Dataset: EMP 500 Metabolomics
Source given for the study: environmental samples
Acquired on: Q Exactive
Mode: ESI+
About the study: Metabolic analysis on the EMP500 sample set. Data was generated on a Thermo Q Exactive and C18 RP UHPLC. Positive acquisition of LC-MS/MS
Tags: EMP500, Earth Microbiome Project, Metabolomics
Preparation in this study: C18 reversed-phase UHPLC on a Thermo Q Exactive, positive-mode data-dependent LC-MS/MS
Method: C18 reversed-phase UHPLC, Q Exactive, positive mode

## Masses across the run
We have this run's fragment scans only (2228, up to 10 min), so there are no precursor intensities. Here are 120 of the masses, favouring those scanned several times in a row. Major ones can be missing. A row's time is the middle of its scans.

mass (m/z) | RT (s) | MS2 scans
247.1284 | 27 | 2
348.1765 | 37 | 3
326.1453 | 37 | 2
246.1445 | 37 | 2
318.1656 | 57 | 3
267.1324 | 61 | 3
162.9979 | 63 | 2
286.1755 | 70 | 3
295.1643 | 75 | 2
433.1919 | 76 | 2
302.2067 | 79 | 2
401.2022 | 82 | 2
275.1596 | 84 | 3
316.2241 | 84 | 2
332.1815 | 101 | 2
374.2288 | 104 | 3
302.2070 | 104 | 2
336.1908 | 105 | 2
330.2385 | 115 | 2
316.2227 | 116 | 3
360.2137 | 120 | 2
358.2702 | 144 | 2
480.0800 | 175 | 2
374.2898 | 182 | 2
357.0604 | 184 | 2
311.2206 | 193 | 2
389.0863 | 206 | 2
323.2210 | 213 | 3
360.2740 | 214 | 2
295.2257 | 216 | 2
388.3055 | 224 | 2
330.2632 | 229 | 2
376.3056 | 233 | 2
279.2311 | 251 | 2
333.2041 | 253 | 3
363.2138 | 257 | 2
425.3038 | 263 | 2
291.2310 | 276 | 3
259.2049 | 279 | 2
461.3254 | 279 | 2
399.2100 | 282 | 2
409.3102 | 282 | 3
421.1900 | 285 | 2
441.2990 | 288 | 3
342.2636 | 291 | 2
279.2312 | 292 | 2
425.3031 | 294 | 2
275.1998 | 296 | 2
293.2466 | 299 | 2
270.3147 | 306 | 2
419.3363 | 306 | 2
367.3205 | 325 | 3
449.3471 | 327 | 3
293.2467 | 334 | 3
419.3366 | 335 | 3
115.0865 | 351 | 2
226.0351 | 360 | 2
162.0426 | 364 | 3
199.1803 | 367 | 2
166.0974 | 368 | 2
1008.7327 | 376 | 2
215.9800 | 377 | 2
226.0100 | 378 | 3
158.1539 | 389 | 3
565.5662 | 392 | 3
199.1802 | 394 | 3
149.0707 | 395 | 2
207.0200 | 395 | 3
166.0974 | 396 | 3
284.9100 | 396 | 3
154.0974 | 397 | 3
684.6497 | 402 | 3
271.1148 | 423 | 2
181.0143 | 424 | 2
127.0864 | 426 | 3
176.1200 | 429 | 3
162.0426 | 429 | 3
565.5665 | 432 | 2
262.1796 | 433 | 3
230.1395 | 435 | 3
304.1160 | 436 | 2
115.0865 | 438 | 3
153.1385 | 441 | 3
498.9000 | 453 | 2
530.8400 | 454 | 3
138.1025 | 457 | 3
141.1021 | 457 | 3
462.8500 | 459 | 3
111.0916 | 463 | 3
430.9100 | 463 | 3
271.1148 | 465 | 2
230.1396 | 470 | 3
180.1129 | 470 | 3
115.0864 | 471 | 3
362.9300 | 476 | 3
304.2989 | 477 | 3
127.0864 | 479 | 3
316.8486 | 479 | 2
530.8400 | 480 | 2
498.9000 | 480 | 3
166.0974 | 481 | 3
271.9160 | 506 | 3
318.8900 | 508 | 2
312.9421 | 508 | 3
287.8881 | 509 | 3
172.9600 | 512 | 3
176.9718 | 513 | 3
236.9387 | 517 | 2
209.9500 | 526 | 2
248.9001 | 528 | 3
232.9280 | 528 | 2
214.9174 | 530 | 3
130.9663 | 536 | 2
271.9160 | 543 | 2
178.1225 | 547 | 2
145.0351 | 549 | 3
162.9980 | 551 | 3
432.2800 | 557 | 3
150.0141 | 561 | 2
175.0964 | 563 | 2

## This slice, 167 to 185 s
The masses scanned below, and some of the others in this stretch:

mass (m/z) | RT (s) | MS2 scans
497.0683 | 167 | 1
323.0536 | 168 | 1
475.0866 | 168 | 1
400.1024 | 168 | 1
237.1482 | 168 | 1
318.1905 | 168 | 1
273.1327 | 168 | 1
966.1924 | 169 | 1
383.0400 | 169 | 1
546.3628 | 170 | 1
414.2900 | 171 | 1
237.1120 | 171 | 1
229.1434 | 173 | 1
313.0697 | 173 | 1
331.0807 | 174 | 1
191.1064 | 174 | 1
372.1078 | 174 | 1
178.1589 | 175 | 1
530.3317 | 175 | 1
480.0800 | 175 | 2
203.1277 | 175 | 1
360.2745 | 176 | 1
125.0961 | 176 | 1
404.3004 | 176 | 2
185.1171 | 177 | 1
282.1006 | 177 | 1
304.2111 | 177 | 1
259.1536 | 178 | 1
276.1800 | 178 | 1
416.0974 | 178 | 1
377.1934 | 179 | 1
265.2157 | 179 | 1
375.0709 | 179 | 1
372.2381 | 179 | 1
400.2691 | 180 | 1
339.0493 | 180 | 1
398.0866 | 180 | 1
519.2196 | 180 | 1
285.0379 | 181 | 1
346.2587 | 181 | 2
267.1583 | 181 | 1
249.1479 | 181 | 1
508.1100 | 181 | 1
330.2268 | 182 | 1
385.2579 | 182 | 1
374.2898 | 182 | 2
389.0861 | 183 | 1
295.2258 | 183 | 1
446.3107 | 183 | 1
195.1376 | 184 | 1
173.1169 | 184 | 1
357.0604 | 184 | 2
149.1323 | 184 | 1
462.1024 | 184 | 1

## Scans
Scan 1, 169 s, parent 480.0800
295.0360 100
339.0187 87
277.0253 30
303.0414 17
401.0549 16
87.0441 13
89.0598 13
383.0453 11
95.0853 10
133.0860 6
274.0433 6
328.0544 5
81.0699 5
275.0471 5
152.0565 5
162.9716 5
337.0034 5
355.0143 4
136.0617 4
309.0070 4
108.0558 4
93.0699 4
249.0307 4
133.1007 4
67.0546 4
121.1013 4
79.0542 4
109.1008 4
Likely iron adduct ion: FeC16H26NO12+. A better scan would help confirm this.

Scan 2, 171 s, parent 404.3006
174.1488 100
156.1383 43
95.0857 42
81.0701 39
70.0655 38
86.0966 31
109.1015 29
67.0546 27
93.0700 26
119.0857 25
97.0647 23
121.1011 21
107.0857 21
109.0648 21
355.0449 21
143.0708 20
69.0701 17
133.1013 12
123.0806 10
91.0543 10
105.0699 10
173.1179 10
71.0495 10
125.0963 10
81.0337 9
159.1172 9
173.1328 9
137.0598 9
Formula candidates: C21H42NO6+ 0.76. If C21H42NO6+: peaks explained: 174.1488 C9H20NO2+, 173.1328 C13H17+, 173.1179 C9H17O3+, 159.1172 C12H15+, 156.1383 C9H18NO+, 143.0708 C7H11O3+, 137.0598 C8H9O2+, 133.1013 C10H13+, 125.0963 C8H13O+, 123.0806 C8H11O+, 121.1011 C9H13+, 119.0857 C9H11+, 109.1015 C8H13+, 109.0648 C7H9O+, 107.0857 C8H11+, 105.0699 C8H9+, 97.0647 C6H9O+, 95.0857 C7H11+, 93.0700 C7H9+, 91.0543 C7H7+, 81.0701 C6H9+, 81.0337 C5H5O+, 71.0495 C4H7O+, 69.0701 C5H9+, 67.0546 C5H7+. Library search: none.

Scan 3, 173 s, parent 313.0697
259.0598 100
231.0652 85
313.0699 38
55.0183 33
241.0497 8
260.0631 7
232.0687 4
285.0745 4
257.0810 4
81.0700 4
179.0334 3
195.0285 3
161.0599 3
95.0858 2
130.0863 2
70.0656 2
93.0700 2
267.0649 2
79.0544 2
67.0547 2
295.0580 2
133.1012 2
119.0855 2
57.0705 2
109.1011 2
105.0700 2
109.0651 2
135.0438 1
Composition C17H13O6+; not identified further.
Peak assignments: 55.0183 = C3H3O+ | 231.0652 = C13H11O4+ loss of C4H2O2 | 241.0497 = C14H9O4+ loss of C3H4O2 | 257.0810 = C15H13O4+ loss of C2O2 | 259.0598 = C14H11O5+ loss of C3H2O | 285.0745 = C16H13O5+ loss of CO | 313.0699 = C17H13O6+ precursor

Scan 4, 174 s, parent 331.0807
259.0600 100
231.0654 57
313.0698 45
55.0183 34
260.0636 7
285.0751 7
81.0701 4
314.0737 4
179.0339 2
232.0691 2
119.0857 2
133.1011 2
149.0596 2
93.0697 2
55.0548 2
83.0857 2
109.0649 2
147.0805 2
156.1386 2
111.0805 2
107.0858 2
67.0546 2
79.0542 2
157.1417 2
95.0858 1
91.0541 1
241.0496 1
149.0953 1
Composition C17H15O7+; not identified further.
Peak assignments: 55.0183 = C3H3O+ | 81.0701 = C6H9+ | 231.0654 = C13H11O4+ loss of C4H4O3 | 259.0600 = C14H11O5+ loss of C3H4O2 | 285.0751 = C16H13O5+ loss of CH2O2 | 313.0698 = C17H13O6+ loss of H2O

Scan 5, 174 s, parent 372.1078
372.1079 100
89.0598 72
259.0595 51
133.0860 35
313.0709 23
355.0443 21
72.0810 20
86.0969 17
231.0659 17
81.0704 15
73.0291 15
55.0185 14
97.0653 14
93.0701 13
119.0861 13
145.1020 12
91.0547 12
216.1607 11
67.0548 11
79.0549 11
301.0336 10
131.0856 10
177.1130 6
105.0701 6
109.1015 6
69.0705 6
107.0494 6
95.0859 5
Best ion formula, uncertain: C19H18NO7+. A better scan would help confirm this.
Peak assignments: 55.0185 = C3H3O+ | 67.0548 = C5H7+ | 69.0705 = C5H9+ | 72.0810 = C4H10N+ | 73.0291 = C3H5O2+ | 79.0549 = C6H7+ | 81.0704 = C6H9+ | 89.0598 = C4H9O2+ | 91.0547 = C7H7+ | 93.0701 = C7H9+ | 95.0859 = C7H11+ | 97.0653 = C6H9O+ | 105.0701 = C8H9+ | 107.0494 = C7H7O+ | 119.0861 = C9H11+ | 131.0856 = C10H11+ | 145.1020 = C11H13+ | 231.0659 = C13H11O4+ loss of C6H7NO3 | 259.0595 = C14H11O5+ loss of C5H7NO2 | 301.0336 = C15H9O7+ loss of C4H9N | 313.0709 = C17H13O6+ loss of C2H5NO | 372.1079 = C19H18NO7+ precursor

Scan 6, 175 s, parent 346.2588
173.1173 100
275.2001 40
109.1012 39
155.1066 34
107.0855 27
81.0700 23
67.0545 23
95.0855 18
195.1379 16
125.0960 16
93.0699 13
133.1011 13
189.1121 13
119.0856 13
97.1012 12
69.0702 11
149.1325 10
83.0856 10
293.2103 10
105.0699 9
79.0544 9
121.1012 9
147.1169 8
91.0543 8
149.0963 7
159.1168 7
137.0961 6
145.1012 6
C18H36NO5+; most likely C18H32O5 as [M+NH4]+. No structure assigned.
Peak assignments: 67.0545 = C5H7+ | 69.0702 = C5H9+ | 79.0544 = C6H7+ | 81.0700 = C6H9+ | 83.0856 = C6H11+ | 91.0543 = C7H7+ | 93.0699 = C7H9+ | 95.0855 = C7H11+ | 97.1012 = C7H13+ | 105.0699 = C8H9+ | 107.0855 = C8H11+ | 109.1012 = C8H13+ | 119.0856 = C9H11+ | 121.1012 = C9H13+ | 125.0960 = C8H13O+ | 133.1011 = C10H13+ | 137.0961 = C9H13O+ | 145.1012 = C11H13+ | 147.1169 = C11H15+ | 149.0963 = C10H13O+ | 149.1325 = C11H17+ | 155.1066 = C9H15O2+ loss of C9H21NO3 | 159.1168 = C12H15+ | 173.1173 = C9H17O3+ loss of C9H19NO2 | 189.1121 = C9H17O4+ loss of C9H19NO | 275.2001 = C18H27O2+ | 293.2103 = C18H29O3+ loss of 2 H2O + NH3

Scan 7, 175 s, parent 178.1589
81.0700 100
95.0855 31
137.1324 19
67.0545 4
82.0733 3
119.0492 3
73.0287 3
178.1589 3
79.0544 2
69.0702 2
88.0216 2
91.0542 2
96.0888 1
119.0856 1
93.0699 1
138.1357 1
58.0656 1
Composition C12H20N+; not identified further.
Peak assignments: 81.0700 = C6H9+ loss of C6H11N | 95.0855 = C7H11+ loss of C5H9N | 137.1324 = C10H17+ loss of C2H3N | 178.1589 = C12H20N+ precursor

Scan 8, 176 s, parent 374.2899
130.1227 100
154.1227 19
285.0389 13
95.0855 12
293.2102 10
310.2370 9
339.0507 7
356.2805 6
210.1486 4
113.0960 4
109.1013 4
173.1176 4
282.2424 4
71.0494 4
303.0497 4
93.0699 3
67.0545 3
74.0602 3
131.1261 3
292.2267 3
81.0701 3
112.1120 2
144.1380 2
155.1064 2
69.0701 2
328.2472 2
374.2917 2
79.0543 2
C20H40NO5+; most likely C20H39NO5 as [M+H]+. No structure assigned.
Peak assignments: 95.0855 = C7H11+ | 113.0960 = C7H13O+ | 130.1227 = C7H16NO+ | 154.1227 = C9H16NO+ | 293.2102 = C18H29O3+ | 310.2370 = C18H32NO3+ | 356.2805 = C20H38NO4+ loss of H2O | 374.2917 = C20H40NO5+ precursor

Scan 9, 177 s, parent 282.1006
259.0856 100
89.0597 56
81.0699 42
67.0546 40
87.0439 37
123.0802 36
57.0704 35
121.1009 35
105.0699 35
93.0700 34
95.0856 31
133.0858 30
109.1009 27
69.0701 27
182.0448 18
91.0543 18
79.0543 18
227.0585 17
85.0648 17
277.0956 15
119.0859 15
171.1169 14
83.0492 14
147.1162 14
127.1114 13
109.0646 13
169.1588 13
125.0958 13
By mass alone: 147.1162 C11H15+, 121.1009 C9H13+, 119.0859 C9H11+, 109.1009 C8H13+, 105.0699 C8H9+, 95.0856 C7H11+, 93.0700 C7H9+, 91.0543 C7H7+, 89.0597 C4H9O2+, 87.0439 C4H7O2+, 85.0648 C5H9O+, 83.0492 C5H7O+, 81.0699 C6H9+, 79.0543 C6H7+, 69.0701 C5H9+, 67.0546 C5H7+, 57.0704 C4H9+. Formula: undetermined. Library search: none.

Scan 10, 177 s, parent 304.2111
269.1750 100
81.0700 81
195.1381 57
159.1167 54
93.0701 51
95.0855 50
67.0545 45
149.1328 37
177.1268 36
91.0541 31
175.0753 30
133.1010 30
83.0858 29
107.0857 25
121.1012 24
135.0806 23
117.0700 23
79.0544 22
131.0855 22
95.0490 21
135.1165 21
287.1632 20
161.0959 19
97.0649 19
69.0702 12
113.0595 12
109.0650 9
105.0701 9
C15H30NO5+; most likely C15H26O5 as [M+NH4]+. No structure assigned.
Peak assignments: 67.0545 = C5H7+ | 69.0702 = C5H9+ | 79.0544 = C6H7+ | 81.0700 = C6H9+ | 83.0858 = C6H11+ | 91.0541 = C7H7+ | 93.0701 = C7H9+ | 95.0490 = C6H7O+ | 95.0855 = C7H11+ | 97.0649 = C6H9O+ | 105.0701 = C8H9+ | 107.0857 = C8H11+ | 109.0650 = C7H9O+ | 113.0595 = C6H9O2+ loss of C9H21NO3 | 117.0700 = C9H9+ | 121.1012 = C9H13+ | 131.0855 = C10H11+ | 133.1010 = C10H13+ | 135.0806 = C9H11O+ | 135.1165 = C10H15+ | 149.1328 = C11H17+ | 159.1167 = C12H15+ | 161.0959 = C11H13O+ | 177.1268 = C12H17O+ | 195.1381 = C12H19O2+ | 269.1750 = C15H25O4+ loss of H2O + NH3

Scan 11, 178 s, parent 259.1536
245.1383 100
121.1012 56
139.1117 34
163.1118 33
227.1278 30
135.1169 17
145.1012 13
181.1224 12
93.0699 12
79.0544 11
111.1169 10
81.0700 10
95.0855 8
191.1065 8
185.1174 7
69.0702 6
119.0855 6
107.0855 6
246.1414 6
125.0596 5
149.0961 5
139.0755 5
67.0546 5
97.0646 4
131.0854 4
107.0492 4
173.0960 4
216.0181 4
C13H23O5+; most likely C13H22O5 as [M+H]+. No structure assigned.
Peak assignments: 67.0546 = C5H7+ loss of C8H16O5 | 69.0702 = C5H9+ loss of C8H14O5 | 79.0544 = C6H7+ loss of C7H16O5 | 81.0700 = C6H9+ loss of C7H14O5 | 93.0699 = C7H9+ loss of C6H14O5 | 95.0855 = C7H11+ loss of C6H12O5 | 97.0646 = C6H9O+ loss of C7H14O4 | 107.0492 = C7H7O+ | 107.0855 = C8H11+ loss of C5H12O5 | 111.1169 = C8H15+ loss of C5H8O5 | 119.0855 = C9H11+ | 121.1012 = C9H13+ loss of C4H10O5 | 125.0596 = C7H9O2+ loss of C6H14O3 | 131.0854 = C10H11+ | 135.1169 = C10H15+ loss of C3H8O5 | 139.0755 = C8H11O2+ loss of C5H12O3 | 139.1117 = C9H15O+ loss of C4H8O4 | 145.1012 = C11H13+ | 149.0961 = C10H13O+ | 163.1118 = C11H15O+ | 181.1224 = C11H17O2+ loss of C2H6O3 | 185.1174 = C10H17O3+ loss of C3H6O2 | 191.1065 = C12H15O2+ | 227.1278 = C12H19O4+ loss of CH4O | 245.1383 = C12H21O5+ loss of CH2

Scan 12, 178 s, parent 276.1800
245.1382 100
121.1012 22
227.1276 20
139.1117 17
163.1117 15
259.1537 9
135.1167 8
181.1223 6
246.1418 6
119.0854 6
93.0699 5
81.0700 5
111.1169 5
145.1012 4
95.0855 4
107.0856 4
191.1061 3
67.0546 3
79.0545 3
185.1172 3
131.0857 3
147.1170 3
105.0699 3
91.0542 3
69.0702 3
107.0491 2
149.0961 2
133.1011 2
Appears at about the same time as scan 11, and together they fit one molecule, C13H22O5, as [M+H]+ there and [M+NH4]+ here. The ion is then C13H26NO5+.
Peak assignments: 81.0700 = C6H9+ loss of C7H17NO5 | 93.0699 = C7H9+ | 111.1169 = C8H15+ loss of C5H11NO5 | 119.0854 = C9H11+ | 121.1012 = C9H13+ | 135.1167 = C10H15+ | 139.1117 = C9H15O+ loss of C4H11NO4 | 145.1012 = C11H13+ | 163.1117 = C11H15O+ | 181.1223 = C11H17O2+ | 227.1276 = C12H19O4+ | 245.1382 = C12H21O5+ loss of CH5N | 259.1537 = C13H23O5+ loss of NH3

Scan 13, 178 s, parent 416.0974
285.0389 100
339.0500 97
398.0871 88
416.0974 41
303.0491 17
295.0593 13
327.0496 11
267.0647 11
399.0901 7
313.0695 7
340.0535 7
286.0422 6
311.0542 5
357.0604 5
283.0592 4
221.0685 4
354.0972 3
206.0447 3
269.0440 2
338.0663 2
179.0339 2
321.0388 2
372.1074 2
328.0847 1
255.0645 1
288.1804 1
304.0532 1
Composition C20H18NO9+; not identified further.
Peak assignments: 267.0647 = C16H11O4+ loss of C4H7NO5 | 285.0389 = C15H9O6+ loss of C5H9NO3 | 295.0593 = C17H11O5+ loss of C3H7NO4 | 303.0491 = C15H11O7+ loss of C5H7NO2 | 311.0542 = C17H11O6+ loss of C3H7NO3 | 313.0695 = C17H13O6+ loss of C3H5NO3 | 327.0496 = C17H11O7+ loss of C3H7NO2 | 339.0500 = C18H11O7+ loss of C2H7NO2 | 357.0604 = C18H13O8+ loss of C2H5NO | 398.0871 = C20H16NO8+ loss of H2O | 416.0974 = C20H18NO9+ precursor

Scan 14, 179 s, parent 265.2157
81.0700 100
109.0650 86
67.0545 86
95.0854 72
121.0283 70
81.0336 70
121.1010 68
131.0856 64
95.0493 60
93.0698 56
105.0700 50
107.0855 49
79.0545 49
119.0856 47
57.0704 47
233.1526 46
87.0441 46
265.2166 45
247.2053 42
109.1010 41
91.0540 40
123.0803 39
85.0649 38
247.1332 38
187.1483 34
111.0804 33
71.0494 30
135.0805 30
Composition C17H29O2+; not identified further.
Peak assignments: 57.0704 = C4H9+ | 67.0545 = C5H7+ loss of C12H22O2 | 71.0494 = C4H7O+ loss of C13H22O | 79.0545 = C6H7+ loss of C11H22O2 | 81.0336 = C5H5O+ loss of C12H24O | 81.0700 = C6H9+ loss of C11H20O2 | 85.0649 = C5H9O+ loss of C12H20O | 87.0441 = C4H7O2+ loss of C13H22 | 91.0540 = C7H7+ loss of C10H22O2 | 93.0698 = C7H9+ loss of C10H20O2 | 95.0493 = C6H7O+ loss of C11H22O | 95.0854 = C7H11+ loss of C10H18O2 | 105.0700 = C8H9+ loss of C9H20O2 | 107.0855 = C8H11+ loss of C9H18O2 | 109.0650 = C7H9O+ loss of C10H20O | 109.1010 = C8H13+ loss of C9H16O2 | 111.0804 = C7H11O+ loss of C10H18O | 119.0856 = C9H11+ loss of C8H18O2 | 121.1010 = C9H13+ loss of C8H16O2 | 123.0803 = C8H11O+ loss of C9H18O | 131.0856 = C10H11+ | 135.0805 = C9H11O+ loss of C8H18O | 187.1483 = C14H19+ | 247.2053 = C17H27O+ loss of H2O | 265.2166 = C17H29O2+ precursor

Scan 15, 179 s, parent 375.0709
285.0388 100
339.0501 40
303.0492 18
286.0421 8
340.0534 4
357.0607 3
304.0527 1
[M+H]+ of C18H14O9; best candidate, uncertain: Protocetraric acid, Cc1cc(O)c(C=O)c2c1C(=O)Oc1c(CO)c(O)c(C(=O)O)c(C)c1O2.
Peak assignments: 285.0388 = C15H9O6+ loss of C3H6O3 | 303.0492 = C15H11O7+ loss of C3H4O2 | 339.0501 = C18H11O7+ loss of 2 H2O
Possible structures for C18H14O9 [M+H]+ (probability): Protocetraric acid, Cc1cc(O)c(C=O)c2c1C(=O)Oc1c(CO)c(O)c(C(=O)O)c(C)c1O2, p=59% | something else, p=41%

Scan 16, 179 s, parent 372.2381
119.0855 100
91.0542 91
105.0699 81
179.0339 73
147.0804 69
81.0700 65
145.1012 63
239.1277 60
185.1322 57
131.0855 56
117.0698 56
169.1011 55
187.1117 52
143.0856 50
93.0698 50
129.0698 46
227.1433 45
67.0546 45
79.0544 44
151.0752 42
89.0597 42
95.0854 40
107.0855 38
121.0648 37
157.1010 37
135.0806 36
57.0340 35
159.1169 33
Formula candidates: C19H34NO6+ 0.80. If C19H34NO6+: fragments: 239.1277 C13H19O4+, 227.1433 C16H19O+, 187.1117 C13H15O+, 185.1322 C14H17+, 179.0339 C9H7O4+, 169.1011 C13H13+, 159.1169 C12H15+, 157.1010 C12H13+, 151.0752 C9H11O2+, 147.0804 C10H11O+, 145.1012 C11H13+, 143.0856 C11H11+, 135.0806 C9H11O+, 131.0855 C10H11+, 129.0698 C10H9+, 121.0648 C8H9O+, 119.0855 C9H11+, 117.0698 C9H9+, 107.0855 C8H11+, 105.0699 C8H9+, 95.0854 C7H11+, 93.0698 C7H9+, 91.0542 C7H7+, 89.0597 C4H9O2+, 81.0700 C6H9+, 79.0544 C6H7+, 67.0546 C5H7+, 57.0340 C3H5O+. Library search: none. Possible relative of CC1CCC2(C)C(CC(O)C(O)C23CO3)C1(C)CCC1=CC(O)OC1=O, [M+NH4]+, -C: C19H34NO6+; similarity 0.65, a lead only.

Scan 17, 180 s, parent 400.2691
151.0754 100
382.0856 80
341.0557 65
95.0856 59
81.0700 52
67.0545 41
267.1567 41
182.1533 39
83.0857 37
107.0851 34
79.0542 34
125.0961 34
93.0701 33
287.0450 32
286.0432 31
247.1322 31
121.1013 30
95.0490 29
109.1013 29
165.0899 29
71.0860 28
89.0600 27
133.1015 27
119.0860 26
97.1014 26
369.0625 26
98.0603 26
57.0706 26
Composition C21H38NO6+; not identified further. A better scan would help confirm this.
Peak assignments: 57.0706 = C4H9+ | 67.0545 = C5H7+ | 71.0860 = C5H11+ | 79.0542 = C6H7+ | 81.0700 = C6H9+ | 83.0857 = C6H11+ | 93.0701 = C7H9+ | 95.0490 = C6H7O+ | 95.0856 = C7H11+ | 97.1014 = C7H13+ | 107.0851 = C8H11+ | 109.1013 = C8H13+ | 119.0860 = C9H11+ | 121.1013 = C9H13+ | 125.0961 = C8H13O+ | 133.1015 = C10H13+ | 151.0754 = C9H11O2+ | 182.1533 = C11H20NO+

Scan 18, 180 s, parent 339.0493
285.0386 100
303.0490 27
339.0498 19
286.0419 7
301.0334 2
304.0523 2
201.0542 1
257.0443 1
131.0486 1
Elutes with scan 15, and together they fit one molecule, C18H14O9, as [M+H]+ there and [M+H-2H2O]+ here. That would make the ion C18H11O7+.
Peak assignments: 285.0386 = C15H9O6+ loss of C3H2O | 339.0498 = C18H11O7+ precursor

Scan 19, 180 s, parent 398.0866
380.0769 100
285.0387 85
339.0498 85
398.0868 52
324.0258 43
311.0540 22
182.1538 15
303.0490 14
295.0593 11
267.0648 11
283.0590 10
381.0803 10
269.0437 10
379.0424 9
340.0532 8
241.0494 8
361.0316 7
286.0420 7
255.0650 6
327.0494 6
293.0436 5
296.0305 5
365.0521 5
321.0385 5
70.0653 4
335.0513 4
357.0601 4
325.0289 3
Composition C20H16NO8+; not identified further.
Peak assignments: 70.0653 = C4H8N+ | 241.0494 = C14H9O4+ loss of C6H7NO4 | 255.0650 = C15H11O4+ loss of C5H5NO4 | 267.0648 = C16H11O4+ loss of C4H5NO4 | 269.0437 = C15H9O5+ loss of C5H7NO3 | 283.0590 = C16H11O5+ loss of C4H5NO3 | 285.0387 = C15H9O6+ loss of C5H7NO2 | 293.0436 = C17H9O5+ loss of C3H7NO3 | 295.0593 = C17H11O5+ loss of C3H5NO3 | 303.0490 = C15H11O7+ loss of C5H5NO | 311.0540 = C17H11O6+ loss of C3H5NO2 | 327.0494 = C17H11O7+ loss of C3H5NO | 339.0498 = C18H11O7+ loss of C2H5NO | 380.0769 = C20H14NO7+ loss of H2O | 398.0868 = C20H16NO8+ precursor

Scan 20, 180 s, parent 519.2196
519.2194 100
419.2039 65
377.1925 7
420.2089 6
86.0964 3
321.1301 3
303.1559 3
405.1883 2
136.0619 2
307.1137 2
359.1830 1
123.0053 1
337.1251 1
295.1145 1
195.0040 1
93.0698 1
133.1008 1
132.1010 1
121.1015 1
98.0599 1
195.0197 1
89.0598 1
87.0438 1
Best ion formula, uncertain: C25H36NaO10+.
Peak assignments: 303.1559 = C16H24NaO4+ | 321.1301 = C15H22NaO6+ loss of C10H14O4 | 377.1925 = C19H30NaO6+ loss of C6H6O4 | 419.2039 = C21H32NaO7+ loss of C4H4O3 | 519.2194 = C25H36NaO10+ precursor

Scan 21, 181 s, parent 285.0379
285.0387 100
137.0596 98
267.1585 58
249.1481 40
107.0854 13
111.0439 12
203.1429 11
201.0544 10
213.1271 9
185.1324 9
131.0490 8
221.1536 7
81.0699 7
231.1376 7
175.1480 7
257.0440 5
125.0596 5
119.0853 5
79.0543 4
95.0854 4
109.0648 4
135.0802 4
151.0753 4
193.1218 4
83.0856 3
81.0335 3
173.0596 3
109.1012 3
By mass alone: 81.0699 C6H9+. Formula: undetermined. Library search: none.

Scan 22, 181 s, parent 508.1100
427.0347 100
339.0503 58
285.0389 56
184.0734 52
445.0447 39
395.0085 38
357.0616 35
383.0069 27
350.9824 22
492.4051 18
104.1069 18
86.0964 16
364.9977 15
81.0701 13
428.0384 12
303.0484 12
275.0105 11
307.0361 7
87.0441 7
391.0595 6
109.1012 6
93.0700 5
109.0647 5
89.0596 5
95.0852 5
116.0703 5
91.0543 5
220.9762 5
By mass alone: 109.1012 C8H13+, 109.0647 C7H9O+, 104.1069 C5H14NO+, 95.0852 C7H11+, 93.0700 C7H9+, 89.0596 C4H9O2+, 87.0441 C4H7O2+, 86.0964 C5H12N+, 81.0701 C6H9+. Formula: undetermined. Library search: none.

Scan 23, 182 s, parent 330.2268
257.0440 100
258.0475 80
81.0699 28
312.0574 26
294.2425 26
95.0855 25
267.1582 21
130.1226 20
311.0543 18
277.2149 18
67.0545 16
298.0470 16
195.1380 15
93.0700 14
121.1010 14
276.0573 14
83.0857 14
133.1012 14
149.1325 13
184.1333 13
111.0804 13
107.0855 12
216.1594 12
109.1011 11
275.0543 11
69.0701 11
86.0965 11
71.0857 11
Composition C17H32NO5+; not identified further. A better scan would help confirm this. Much of the strong signal is not assigned to this ion.

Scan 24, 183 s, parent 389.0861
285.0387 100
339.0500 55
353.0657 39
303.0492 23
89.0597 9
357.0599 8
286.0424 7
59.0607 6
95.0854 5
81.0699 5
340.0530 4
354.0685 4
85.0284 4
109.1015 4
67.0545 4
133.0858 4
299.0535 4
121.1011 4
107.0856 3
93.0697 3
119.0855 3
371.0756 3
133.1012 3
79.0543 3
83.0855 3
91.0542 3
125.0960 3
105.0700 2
[M+H]+ of C19H16O9; probably 9'-methylprotocetraric acid, COCc1c(O)c(C(=O)O)c(C)c2c1OC(=O)c1c(C)cc(O)c(C=O)c1O2 or a near isomer.
Peak assignments: 81.0699 = C6H9+ | 85.0284 = C4H5O2+ | 89.0597 = C4H9O2+ | 95.0854 = C7H11+ | 285.0387 = C15H9O6+ loss of C4H8O3 | 303.0492 = C15H11O7+ loss of C4H6O2 | 339.0500 = C18H11O7+ | 353.0657 = C19H13O7+ loss of 2 H2O | 357.0599 = C18H13O8+ loss of CH4O
Possible structures for C19H16O9 [M+H]+ (probability): 9'-methylprotocetraric acid, COCc1c(O)c(C(=O)O)c(C)c2c1OC(=O)c1c(C)cc(O)c(C=O)c1O2, p=42% | something else, p=58%

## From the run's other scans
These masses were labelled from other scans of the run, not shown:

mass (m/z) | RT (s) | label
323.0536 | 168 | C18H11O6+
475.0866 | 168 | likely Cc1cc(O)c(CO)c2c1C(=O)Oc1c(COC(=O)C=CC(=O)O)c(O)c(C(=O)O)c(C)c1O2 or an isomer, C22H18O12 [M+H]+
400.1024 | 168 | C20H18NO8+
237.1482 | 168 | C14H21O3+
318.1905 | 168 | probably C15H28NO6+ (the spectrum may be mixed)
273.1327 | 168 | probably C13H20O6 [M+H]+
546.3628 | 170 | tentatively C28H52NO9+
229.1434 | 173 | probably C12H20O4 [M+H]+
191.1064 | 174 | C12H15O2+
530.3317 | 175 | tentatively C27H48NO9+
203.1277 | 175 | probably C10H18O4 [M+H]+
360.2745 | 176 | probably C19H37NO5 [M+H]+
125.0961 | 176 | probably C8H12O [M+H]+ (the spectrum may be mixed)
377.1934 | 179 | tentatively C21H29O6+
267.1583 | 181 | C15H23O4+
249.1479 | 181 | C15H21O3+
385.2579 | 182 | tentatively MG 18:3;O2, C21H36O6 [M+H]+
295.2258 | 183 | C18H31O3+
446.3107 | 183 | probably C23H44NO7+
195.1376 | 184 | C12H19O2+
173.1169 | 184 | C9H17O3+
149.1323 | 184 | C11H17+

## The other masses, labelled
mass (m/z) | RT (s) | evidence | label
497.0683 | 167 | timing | probably [M+Na]+ of the molecule that gives 475.0866 (C22H18O12)
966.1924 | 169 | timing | probably [2M+NH4]+ of the molecule that gives 475.0866 (C22H18O12)
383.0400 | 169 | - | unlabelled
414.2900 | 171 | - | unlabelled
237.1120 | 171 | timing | probably [M+H-2H2O]+ of the molecule that gives 273.1327 (C13H20O6)
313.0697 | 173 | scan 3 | C17H13O6+
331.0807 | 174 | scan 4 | C17H15O7+
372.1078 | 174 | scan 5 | tentatively C19H18NO7+
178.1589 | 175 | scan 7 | C12H20N+
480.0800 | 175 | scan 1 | probably an iron adduct ion
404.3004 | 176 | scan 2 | unlabelled
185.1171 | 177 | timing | probably [M+H-H2O]+ of the molecule that gives 203.1277 (C10H18O4)
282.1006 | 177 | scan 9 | unlabelled
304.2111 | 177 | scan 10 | probably C15H26O5 [M+NH4]+
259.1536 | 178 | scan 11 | probably C13H22O5 [M+H]+
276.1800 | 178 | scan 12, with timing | probably [M+NH4]+ of the molecule that gives 259.1536 (C13H22O5)
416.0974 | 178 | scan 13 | C20H18NO9+
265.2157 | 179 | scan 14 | C17H29O2+
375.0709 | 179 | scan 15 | tentatively Protocetraric acid, C18H14O9 [M+H]+
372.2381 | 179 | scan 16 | unlabelled
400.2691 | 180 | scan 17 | probably C21H38NO6+
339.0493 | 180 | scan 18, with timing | probably [M+H-2H2O]+ of the molecule that gives 375.0709 (tentatively Protocetraric acid)
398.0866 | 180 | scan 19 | C20H16NO8+
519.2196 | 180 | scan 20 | tentatively C25H36NaO10+
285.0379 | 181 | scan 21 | unlabelled
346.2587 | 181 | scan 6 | probably C18H32O5 [M+NH4]+
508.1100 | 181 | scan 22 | unlabelled
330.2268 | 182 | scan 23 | probably C17H32NO5+ (the spectrum may be mixed)
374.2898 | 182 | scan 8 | probably C20H39NO5 [M+H]+
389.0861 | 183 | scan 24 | likely 9'-methylprotocetraric acid or an isomer, C19H16O9 [M+H]+
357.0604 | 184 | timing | probably [M+H-H2O]+ of the molecule that gives 375.0709 (tentatively Protocetraric acid)
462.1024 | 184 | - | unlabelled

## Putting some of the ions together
- At 168 s, 3 masses probably come from one molecule, likely Cc1cc(O)c(CO)c2c1C(=O)Oc1c(COC(=O)C=CC(=O)O)c(O)c(C(=O)O)c(C)c1O2 or an isomer (C22H18O12): 475.0866 [M+H]+, 497.0683 [M+Na]+ and 966.1924 [2M+NH4]+.
- At 168 s, 2 masses probably come from one molecule, C13H20O6: 273.1327 [M+H]+ and 237.1120 [M+H-2H2O]+.
- At 175 s, 2 masses probably come from one molecule, C10H18O4: 203.1277 [M+H]+ and 185.1171 [M+H-H2O]+.
- At 178 s, 2 masses probably come from one molecule, C13H22O5: 259.1536 [M+H]+ and 276.1800 [M+NH4]+.
- At 179 s, 3 masses probably come from one molecule, tentatively Protocetraric acid (C18H14O9): 375.0709 [M+H]+, 357.0604 [M+H-H2O]+ and 339.0493 [M+H-2H2O]+.